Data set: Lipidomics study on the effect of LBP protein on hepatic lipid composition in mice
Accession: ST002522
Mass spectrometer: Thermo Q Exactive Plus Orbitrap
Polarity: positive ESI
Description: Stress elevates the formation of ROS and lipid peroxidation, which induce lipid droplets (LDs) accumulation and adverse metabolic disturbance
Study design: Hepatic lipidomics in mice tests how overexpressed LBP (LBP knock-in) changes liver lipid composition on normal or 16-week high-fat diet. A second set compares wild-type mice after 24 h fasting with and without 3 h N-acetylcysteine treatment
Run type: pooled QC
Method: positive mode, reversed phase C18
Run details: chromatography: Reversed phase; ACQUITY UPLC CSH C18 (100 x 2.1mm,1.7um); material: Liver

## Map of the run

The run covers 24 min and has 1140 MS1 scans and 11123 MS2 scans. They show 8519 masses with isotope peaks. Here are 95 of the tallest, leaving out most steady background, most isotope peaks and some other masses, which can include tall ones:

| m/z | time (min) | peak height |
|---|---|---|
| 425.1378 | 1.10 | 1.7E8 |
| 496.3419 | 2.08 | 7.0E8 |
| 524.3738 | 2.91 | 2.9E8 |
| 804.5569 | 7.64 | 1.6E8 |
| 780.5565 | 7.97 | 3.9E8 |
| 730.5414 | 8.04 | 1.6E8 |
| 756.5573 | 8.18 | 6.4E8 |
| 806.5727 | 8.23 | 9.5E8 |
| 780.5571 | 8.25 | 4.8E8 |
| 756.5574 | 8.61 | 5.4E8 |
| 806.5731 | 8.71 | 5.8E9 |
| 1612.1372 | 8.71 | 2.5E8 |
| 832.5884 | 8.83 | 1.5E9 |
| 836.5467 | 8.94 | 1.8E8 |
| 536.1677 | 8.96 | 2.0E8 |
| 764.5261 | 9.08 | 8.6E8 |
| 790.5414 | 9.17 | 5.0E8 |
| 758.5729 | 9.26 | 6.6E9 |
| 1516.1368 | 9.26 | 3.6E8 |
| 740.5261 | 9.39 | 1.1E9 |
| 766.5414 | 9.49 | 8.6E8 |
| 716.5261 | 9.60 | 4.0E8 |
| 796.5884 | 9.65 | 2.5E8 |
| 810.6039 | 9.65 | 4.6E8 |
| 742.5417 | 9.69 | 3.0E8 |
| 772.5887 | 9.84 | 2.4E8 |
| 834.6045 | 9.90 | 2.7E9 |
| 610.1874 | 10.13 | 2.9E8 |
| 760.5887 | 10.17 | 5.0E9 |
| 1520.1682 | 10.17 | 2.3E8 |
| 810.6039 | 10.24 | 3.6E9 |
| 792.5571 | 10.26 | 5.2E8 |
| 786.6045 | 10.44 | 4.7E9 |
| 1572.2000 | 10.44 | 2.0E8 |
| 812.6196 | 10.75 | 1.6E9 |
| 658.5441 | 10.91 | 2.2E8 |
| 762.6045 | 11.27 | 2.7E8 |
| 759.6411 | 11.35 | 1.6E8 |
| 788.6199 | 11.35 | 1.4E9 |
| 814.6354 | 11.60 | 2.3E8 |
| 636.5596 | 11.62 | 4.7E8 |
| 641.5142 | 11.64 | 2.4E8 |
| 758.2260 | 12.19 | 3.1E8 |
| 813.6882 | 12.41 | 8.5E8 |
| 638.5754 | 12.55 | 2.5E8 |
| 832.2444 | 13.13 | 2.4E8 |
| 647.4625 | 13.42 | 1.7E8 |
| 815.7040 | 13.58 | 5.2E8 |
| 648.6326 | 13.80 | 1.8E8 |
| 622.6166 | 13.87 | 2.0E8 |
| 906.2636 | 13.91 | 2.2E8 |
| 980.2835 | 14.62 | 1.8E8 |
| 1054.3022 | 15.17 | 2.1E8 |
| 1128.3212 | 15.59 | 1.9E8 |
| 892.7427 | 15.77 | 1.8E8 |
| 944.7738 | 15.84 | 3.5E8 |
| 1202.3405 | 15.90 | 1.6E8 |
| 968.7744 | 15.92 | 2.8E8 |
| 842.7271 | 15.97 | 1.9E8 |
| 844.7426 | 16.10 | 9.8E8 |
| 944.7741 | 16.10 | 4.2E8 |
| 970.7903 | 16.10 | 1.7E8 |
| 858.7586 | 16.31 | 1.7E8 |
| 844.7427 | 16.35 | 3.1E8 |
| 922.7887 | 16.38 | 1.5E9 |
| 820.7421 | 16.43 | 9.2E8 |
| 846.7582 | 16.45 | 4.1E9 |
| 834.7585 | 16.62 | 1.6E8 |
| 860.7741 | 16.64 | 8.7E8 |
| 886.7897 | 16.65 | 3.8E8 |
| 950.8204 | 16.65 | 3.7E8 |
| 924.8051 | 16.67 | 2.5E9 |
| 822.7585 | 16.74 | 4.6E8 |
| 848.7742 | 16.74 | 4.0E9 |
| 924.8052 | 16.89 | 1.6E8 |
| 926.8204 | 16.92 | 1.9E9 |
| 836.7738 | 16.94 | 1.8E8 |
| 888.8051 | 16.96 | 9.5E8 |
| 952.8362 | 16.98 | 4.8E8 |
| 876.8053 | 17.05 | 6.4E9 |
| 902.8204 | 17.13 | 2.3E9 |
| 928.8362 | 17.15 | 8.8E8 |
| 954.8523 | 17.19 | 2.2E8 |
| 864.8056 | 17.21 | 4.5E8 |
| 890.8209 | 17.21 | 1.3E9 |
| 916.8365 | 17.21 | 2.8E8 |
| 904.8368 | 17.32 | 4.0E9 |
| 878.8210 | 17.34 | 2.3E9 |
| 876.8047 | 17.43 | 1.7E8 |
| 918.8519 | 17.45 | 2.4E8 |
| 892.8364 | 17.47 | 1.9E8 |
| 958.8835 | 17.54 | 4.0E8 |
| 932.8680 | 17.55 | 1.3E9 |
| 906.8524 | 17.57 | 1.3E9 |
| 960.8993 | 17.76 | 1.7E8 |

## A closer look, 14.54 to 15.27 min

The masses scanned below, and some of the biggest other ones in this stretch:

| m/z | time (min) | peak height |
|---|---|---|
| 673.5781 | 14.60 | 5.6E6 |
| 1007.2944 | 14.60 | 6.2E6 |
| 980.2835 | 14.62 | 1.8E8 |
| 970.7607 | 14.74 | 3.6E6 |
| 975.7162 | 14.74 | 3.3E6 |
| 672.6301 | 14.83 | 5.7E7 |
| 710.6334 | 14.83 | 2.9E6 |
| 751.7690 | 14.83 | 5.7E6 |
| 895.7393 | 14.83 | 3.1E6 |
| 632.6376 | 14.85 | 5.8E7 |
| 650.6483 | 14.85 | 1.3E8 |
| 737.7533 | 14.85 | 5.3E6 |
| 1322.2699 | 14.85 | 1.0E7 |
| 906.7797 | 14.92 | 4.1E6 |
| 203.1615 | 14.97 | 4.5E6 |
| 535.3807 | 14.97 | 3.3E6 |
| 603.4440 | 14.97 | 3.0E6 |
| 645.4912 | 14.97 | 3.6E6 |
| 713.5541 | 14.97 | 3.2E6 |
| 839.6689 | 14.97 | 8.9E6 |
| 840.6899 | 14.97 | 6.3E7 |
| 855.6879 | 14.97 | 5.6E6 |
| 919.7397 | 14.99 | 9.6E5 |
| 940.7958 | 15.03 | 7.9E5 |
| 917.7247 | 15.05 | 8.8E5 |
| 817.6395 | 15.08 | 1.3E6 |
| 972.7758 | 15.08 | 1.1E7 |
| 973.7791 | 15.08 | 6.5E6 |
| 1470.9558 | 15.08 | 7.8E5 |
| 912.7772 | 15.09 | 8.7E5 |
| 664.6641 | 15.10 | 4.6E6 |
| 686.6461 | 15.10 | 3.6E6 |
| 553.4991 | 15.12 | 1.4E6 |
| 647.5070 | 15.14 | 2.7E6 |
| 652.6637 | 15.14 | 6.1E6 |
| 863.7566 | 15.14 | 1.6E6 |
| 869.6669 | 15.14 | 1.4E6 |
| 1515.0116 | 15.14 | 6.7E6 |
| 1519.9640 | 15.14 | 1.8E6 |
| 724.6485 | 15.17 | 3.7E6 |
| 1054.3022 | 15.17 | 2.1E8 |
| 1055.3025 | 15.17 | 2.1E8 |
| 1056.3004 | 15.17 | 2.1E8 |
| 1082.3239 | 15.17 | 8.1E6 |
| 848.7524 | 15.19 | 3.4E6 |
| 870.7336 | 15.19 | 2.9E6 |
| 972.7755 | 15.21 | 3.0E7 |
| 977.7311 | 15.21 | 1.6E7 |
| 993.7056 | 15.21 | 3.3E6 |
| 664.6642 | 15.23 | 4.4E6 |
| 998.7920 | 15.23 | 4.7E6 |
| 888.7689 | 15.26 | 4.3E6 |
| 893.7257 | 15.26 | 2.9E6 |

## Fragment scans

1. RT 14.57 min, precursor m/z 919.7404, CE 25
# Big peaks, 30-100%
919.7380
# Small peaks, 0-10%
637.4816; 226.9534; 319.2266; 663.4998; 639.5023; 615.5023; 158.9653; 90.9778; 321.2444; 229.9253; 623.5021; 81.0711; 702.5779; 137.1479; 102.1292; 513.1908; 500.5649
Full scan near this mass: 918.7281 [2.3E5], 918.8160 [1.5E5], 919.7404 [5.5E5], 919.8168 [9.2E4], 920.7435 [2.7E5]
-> Fragments with one fitting formula: 102.1292 C6H16N+, 81.0711 C6H9+. Formula: undetermined. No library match.

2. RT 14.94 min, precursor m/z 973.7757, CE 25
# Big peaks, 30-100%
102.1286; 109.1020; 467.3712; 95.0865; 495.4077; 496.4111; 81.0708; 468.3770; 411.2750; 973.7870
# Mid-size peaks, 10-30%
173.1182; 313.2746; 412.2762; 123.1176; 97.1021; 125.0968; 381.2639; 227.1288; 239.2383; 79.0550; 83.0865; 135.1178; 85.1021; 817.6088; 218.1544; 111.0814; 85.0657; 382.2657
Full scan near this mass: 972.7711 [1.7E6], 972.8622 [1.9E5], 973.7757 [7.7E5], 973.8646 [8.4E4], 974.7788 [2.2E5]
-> Fragments with one fitting formula: 135.1178 C10H15+, 123.1176 C9H15+, 111.0814 C7H11O+, 109.1020 C8H13+, 102.1286 C6H16N+, 97.1021 C7H13+, 95.0865 C7H11+, 85.1021 C6H13+, 85.0657 C5H9O+, 83.0865 C6H11+, 81.0708 C6H9+, 79.0550 C6H7+. Formula: undetermined. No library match.

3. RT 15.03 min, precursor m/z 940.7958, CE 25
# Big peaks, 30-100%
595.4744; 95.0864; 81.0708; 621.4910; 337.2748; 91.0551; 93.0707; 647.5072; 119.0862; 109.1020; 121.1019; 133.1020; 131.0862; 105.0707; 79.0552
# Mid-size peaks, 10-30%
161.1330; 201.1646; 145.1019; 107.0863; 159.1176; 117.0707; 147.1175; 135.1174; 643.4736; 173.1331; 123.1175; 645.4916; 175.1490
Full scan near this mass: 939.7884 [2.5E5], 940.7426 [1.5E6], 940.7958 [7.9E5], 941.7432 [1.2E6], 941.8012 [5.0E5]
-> Fragments with one fitting formula: 159.1176 C12H15+, 147.1175 C11H15+, 145.1019 C11H13+, 135.1174 C10H15+, 133.1020 C10H13+, 131.0862 C10H11+, 123.1175 C9H15+, 121.1019 C9H13+, 119.0862 C9H11+, 117.0707 C9H9+, 109.1020 C8H13+, 107.0863 C8H11+, 105.0707 C8H9+, 95.0864 C7H11+, 93.0707 C7H9+, 91.0551 C7H7+, 81.0708 C6H9+, 79.0552 C6H7+. Often a marker: 91.0551 (benzyl or tropylium); isomers are possible. Formula: undetermined. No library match. The spectrum may be mixed.

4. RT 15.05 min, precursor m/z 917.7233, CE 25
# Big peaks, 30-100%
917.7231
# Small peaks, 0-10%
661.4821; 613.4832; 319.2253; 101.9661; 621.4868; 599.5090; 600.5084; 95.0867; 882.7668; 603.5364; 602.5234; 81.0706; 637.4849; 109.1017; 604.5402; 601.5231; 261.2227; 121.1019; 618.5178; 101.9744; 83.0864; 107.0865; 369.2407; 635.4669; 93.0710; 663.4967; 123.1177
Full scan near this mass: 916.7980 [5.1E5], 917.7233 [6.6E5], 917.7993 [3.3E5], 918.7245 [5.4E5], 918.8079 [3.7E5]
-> Best ion formula, uncertain: C57H98NaO7+. This ion alone may not settle the call.

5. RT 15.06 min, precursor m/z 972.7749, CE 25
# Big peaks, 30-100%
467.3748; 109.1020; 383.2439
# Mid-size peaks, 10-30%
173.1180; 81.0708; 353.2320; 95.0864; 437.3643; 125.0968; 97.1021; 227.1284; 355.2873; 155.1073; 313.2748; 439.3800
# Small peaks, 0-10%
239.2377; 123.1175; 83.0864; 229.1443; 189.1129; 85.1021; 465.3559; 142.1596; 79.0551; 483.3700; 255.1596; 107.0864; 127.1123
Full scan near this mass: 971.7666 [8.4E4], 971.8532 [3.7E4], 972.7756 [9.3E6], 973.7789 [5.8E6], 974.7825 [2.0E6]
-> Fragments with one fitting formula: 142.1596 C9H20N+, 123.1175 C9H15+, 109.1020 C8H13+, 97.1021 C7H13+, 95.0864 C7H11+, 85.1021 C6H13+, 83.0864 C6H11+, 81.0708 C6H9+, 79.0551 C6H7+. Formula: undetermined. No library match.

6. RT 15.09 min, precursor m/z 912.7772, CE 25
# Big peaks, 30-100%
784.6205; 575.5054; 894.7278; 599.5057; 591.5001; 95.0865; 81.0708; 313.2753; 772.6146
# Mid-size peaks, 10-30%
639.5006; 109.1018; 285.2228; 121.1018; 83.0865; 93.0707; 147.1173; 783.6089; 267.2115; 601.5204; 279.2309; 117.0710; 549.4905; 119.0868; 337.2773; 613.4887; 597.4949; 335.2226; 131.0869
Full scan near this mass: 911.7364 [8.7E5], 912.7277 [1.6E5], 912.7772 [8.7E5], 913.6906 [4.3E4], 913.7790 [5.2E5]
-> Fragments with one fitting formula: 131.0869 C10H11+, 121.1018 C9H13+, 119.0868 C9H11+, 117.0710 C9H9+, 109.1018 C8H13+, 95.0865 C7H11+, 93.0707 C7H9+, 83.0865 C6H11+, 81.0708 C6H9+. Formula: undetermined. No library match.

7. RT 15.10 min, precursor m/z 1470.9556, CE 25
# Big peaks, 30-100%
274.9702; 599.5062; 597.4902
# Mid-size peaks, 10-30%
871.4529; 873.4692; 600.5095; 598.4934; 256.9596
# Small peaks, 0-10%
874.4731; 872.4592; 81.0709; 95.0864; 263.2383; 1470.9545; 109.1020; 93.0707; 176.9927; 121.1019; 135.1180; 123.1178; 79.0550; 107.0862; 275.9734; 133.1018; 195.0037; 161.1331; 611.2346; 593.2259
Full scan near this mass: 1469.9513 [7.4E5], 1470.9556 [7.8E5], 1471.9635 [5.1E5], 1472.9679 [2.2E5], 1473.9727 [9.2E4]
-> Fragments with one fitting formula: 95.0864 C7H11+, 81.0709 C6H9+. Formula: undetermined. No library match.

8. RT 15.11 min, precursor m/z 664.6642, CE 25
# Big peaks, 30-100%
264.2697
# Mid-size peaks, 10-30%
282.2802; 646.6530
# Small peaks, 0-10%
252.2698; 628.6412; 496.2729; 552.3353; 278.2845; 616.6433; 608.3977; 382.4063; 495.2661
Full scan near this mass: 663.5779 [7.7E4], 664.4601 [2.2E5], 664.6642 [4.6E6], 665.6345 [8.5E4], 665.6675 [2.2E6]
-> The fragments point to ceramide: Cer 18:1;O2/25:0, C43H85NO3, [M+H]+.
Peaks: 252.2698: C17H34N+ | 646.6530: C43H84NO2+ loss of H2O

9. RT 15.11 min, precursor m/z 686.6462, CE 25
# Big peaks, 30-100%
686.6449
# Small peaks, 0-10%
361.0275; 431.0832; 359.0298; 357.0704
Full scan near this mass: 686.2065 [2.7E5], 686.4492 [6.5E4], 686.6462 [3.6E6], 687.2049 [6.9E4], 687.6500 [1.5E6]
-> Elutes with scan 8, and together they fit one molecule, C43H85NO3, as [M+H]+ there and [M+Na]+ here. That would make the ion C43H85NNaO3+.

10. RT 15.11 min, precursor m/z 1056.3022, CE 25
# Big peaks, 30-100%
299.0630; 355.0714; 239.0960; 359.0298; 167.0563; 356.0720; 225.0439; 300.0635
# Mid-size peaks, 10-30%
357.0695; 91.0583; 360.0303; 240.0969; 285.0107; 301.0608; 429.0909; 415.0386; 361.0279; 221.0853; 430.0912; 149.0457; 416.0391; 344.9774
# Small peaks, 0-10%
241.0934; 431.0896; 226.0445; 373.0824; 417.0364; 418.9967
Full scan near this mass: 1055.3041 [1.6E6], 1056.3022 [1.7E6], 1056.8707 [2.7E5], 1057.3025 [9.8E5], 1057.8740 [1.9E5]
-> Likely siloxane background ion.

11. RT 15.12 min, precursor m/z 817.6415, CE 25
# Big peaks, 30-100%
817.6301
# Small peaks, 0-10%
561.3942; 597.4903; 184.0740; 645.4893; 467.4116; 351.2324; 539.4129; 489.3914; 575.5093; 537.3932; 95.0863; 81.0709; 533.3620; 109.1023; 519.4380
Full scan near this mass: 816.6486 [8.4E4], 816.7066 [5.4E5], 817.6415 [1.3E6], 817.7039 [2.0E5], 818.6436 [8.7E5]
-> Fragments with one fitting formula: 109.1023 C8H13+, 95.0863 C7H11+, 81.0709 C6H9+. Formula: undetermined. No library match.

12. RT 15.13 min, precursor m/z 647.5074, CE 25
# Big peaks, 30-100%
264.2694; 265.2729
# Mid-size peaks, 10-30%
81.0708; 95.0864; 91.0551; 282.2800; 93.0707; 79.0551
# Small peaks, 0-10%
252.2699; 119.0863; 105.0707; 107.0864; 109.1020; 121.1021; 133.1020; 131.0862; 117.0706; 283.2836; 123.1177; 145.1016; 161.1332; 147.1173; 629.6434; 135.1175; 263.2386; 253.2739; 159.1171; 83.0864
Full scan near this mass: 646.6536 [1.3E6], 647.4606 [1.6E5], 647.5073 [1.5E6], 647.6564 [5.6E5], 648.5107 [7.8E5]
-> Best ion formula, uncertain: C43H67O4+. A better scan would help confirm this. Some main peaks are unassigned, so the spectrum may be mixed.

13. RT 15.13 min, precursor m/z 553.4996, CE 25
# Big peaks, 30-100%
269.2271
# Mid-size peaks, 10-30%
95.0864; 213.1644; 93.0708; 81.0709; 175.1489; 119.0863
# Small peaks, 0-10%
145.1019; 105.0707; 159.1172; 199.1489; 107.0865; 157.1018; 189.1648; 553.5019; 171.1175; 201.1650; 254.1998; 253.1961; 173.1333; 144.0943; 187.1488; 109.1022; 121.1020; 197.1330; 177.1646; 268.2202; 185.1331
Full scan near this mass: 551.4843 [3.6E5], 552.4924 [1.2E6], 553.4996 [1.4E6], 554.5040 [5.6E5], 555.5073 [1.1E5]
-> Composition C38H65O2+; not identified further.

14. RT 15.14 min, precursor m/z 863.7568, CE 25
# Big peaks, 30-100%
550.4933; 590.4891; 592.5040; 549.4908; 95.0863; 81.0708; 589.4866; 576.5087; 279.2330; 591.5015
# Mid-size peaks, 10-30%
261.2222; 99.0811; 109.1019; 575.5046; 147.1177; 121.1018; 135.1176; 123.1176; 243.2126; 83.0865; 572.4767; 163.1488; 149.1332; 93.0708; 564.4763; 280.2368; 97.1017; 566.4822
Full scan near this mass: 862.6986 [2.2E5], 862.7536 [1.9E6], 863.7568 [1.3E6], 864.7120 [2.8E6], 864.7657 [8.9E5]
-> Composition C53H100NO7+; not identified further. Likely class: Glycerolipids. The selected precursor is its M+1 isotope peak.

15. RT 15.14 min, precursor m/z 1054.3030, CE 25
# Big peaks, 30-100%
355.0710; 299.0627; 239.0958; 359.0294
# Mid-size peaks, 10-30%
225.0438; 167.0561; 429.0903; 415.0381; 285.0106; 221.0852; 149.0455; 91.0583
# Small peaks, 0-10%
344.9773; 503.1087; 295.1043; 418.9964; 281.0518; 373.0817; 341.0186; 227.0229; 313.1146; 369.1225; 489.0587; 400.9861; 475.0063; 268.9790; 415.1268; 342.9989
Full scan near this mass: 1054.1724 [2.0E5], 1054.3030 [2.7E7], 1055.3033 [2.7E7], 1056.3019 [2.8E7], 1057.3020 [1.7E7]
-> Likely siloxane background ion.

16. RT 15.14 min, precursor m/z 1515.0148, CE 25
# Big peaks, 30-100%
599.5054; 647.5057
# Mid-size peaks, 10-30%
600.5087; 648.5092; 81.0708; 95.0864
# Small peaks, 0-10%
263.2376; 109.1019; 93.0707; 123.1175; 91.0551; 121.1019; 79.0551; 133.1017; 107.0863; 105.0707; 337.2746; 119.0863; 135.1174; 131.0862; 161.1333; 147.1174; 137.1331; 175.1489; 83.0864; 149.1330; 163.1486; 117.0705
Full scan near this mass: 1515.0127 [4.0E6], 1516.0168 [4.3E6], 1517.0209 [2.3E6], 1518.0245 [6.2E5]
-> Best ion formula, uncertain: C85H146NO17P2+. Some main peaks are unassigned, so the spectrum may be mixed.

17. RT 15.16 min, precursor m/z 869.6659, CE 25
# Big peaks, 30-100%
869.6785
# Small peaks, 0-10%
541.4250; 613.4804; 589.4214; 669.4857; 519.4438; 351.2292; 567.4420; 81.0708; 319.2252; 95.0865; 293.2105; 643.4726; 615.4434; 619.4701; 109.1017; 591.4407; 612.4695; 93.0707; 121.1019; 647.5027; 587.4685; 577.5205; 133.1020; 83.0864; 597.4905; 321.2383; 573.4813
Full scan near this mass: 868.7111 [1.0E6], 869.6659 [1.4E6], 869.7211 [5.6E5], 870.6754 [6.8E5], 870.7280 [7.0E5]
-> Best ion formula, uncertain: C55H90NaO6+. A better scan would help confirm this.

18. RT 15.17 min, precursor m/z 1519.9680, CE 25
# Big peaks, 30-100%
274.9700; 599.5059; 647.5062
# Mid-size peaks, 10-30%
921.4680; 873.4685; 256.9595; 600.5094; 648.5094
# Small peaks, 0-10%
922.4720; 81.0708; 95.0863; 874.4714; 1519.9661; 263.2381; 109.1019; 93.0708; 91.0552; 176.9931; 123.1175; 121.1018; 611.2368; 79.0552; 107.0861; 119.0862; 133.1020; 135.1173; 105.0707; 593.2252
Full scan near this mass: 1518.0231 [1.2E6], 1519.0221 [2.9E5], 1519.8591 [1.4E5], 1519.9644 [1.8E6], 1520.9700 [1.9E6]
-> Probably CL 76:12, C85H142O17P2, as [M+Na]+. Some main peaks are unassigned, so the spectrum may be mixed.

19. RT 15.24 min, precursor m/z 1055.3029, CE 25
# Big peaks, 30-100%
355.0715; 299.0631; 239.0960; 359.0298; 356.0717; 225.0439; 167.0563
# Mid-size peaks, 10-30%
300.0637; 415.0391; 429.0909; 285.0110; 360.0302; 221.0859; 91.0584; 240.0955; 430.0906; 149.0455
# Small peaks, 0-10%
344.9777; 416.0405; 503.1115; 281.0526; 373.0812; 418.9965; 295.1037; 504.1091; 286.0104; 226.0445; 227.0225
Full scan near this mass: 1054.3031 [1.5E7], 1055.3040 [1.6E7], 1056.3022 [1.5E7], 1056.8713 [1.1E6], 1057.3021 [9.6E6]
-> Likely siloxane background ion.

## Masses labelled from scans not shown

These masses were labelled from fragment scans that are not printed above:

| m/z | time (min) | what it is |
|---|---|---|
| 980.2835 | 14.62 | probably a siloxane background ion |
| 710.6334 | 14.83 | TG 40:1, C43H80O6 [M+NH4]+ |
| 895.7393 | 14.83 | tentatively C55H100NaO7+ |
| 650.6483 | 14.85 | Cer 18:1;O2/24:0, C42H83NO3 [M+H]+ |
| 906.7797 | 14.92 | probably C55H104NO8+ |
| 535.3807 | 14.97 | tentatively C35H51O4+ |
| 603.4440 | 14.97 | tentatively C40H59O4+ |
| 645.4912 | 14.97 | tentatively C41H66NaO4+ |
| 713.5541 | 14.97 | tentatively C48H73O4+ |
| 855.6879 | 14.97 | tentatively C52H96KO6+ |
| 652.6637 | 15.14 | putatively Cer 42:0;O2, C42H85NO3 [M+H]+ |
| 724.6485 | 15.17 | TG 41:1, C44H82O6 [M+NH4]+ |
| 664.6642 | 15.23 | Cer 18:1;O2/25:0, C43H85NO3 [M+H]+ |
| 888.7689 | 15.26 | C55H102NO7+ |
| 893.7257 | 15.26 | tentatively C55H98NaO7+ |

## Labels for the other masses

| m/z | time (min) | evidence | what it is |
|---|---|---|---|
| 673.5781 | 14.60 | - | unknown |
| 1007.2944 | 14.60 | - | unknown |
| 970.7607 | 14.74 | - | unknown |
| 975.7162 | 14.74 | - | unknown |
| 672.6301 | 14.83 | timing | probably [M+Na]+ of the molecule that gives 650.6483 (Cer 18:1;O2/24:0) |
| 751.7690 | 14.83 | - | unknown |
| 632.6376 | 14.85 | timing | probably [M+H-H2O]+ of the molecule that gives 650.6483 (Cer 18:1;O2/24:0) |
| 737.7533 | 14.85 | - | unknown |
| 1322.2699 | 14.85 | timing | probably [2M+Na]+ of the molecule that gives 650.6483 (Cer 18:1;O2/24:0) |
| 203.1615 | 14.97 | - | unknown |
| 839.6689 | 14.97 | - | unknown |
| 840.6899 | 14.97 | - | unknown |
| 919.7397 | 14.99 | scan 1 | unknown |
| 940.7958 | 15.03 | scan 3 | unknown |
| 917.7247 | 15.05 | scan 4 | tentatively C57H98NaO7+ |
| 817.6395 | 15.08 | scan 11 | unknown |
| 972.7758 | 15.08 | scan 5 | unknown |
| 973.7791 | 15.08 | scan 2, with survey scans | probably an isotope peak of 972.7758 |
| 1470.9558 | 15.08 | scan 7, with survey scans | probably an isotope peak of 1469.9501 |
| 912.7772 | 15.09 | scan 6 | unknown |
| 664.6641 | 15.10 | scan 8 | Cer 18:1;O2/25:0, C43H85NO3 [M+H]+ |
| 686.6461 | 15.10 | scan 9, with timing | probably [M+Na]+ of the molecule that gives 664.6641 (Cer 18:1;O2/25:0) |
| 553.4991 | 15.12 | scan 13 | probably C38H65O2+ |
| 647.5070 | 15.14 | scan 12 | tentatively C43H67O4+ (the spectrum may be mixed) |
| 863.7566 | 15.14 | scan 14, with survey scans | probably an isotope peak of 862.7536 |
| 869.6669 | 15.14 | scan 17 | tentatively C55H90NaO6+ |
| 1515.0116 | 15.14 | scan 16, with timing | probably [M+NH4]+ of the molecule that gives 1519.9640 (likely CL 76:12) |
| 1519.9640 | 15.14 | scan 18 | likely CL 76:12, C85H142O17P2 [M+Na]+ (the spectrum may be mixed) |
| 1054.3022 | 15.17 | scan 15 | probably a siloxane background ion |
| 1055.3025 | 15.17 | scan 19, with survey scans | probably an isotope peak of 1054.3022 |
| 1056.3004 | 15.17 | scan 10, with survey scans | probably an isotope peak of 1054.3022 |
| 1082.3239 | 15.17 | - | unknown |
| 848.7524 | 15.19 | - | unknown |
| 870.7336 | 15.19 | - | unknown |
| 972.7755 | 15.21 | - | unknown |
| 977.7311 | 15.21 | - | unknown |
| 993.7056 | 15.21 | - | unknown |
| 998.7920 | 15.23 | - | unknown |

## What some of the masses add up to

- At 14.85 min, 4 masses probably come from one molecule, Cer 18:1;O2/24:0 (C42H83NO3): 650.6483 [M+H]+, 672.6301 [M+Na]+, 632.6376 [M+H-H2O]+ and 1322.2699 [2M+Na]+.
- At 15.10 min, 2 masses probably come from one molecule, Cer 18:1;O2/25:0 (C43H85NO3): 664.6641 [M+H]+ and 686.6461 [M+Na]+.
- At 15.14 min, 2 masses probably come from one molecule, likely CL 76:12 (C85H142O17P2): 1519.9640 [M+Na]+ and 1515.0116 [M+NH4]+.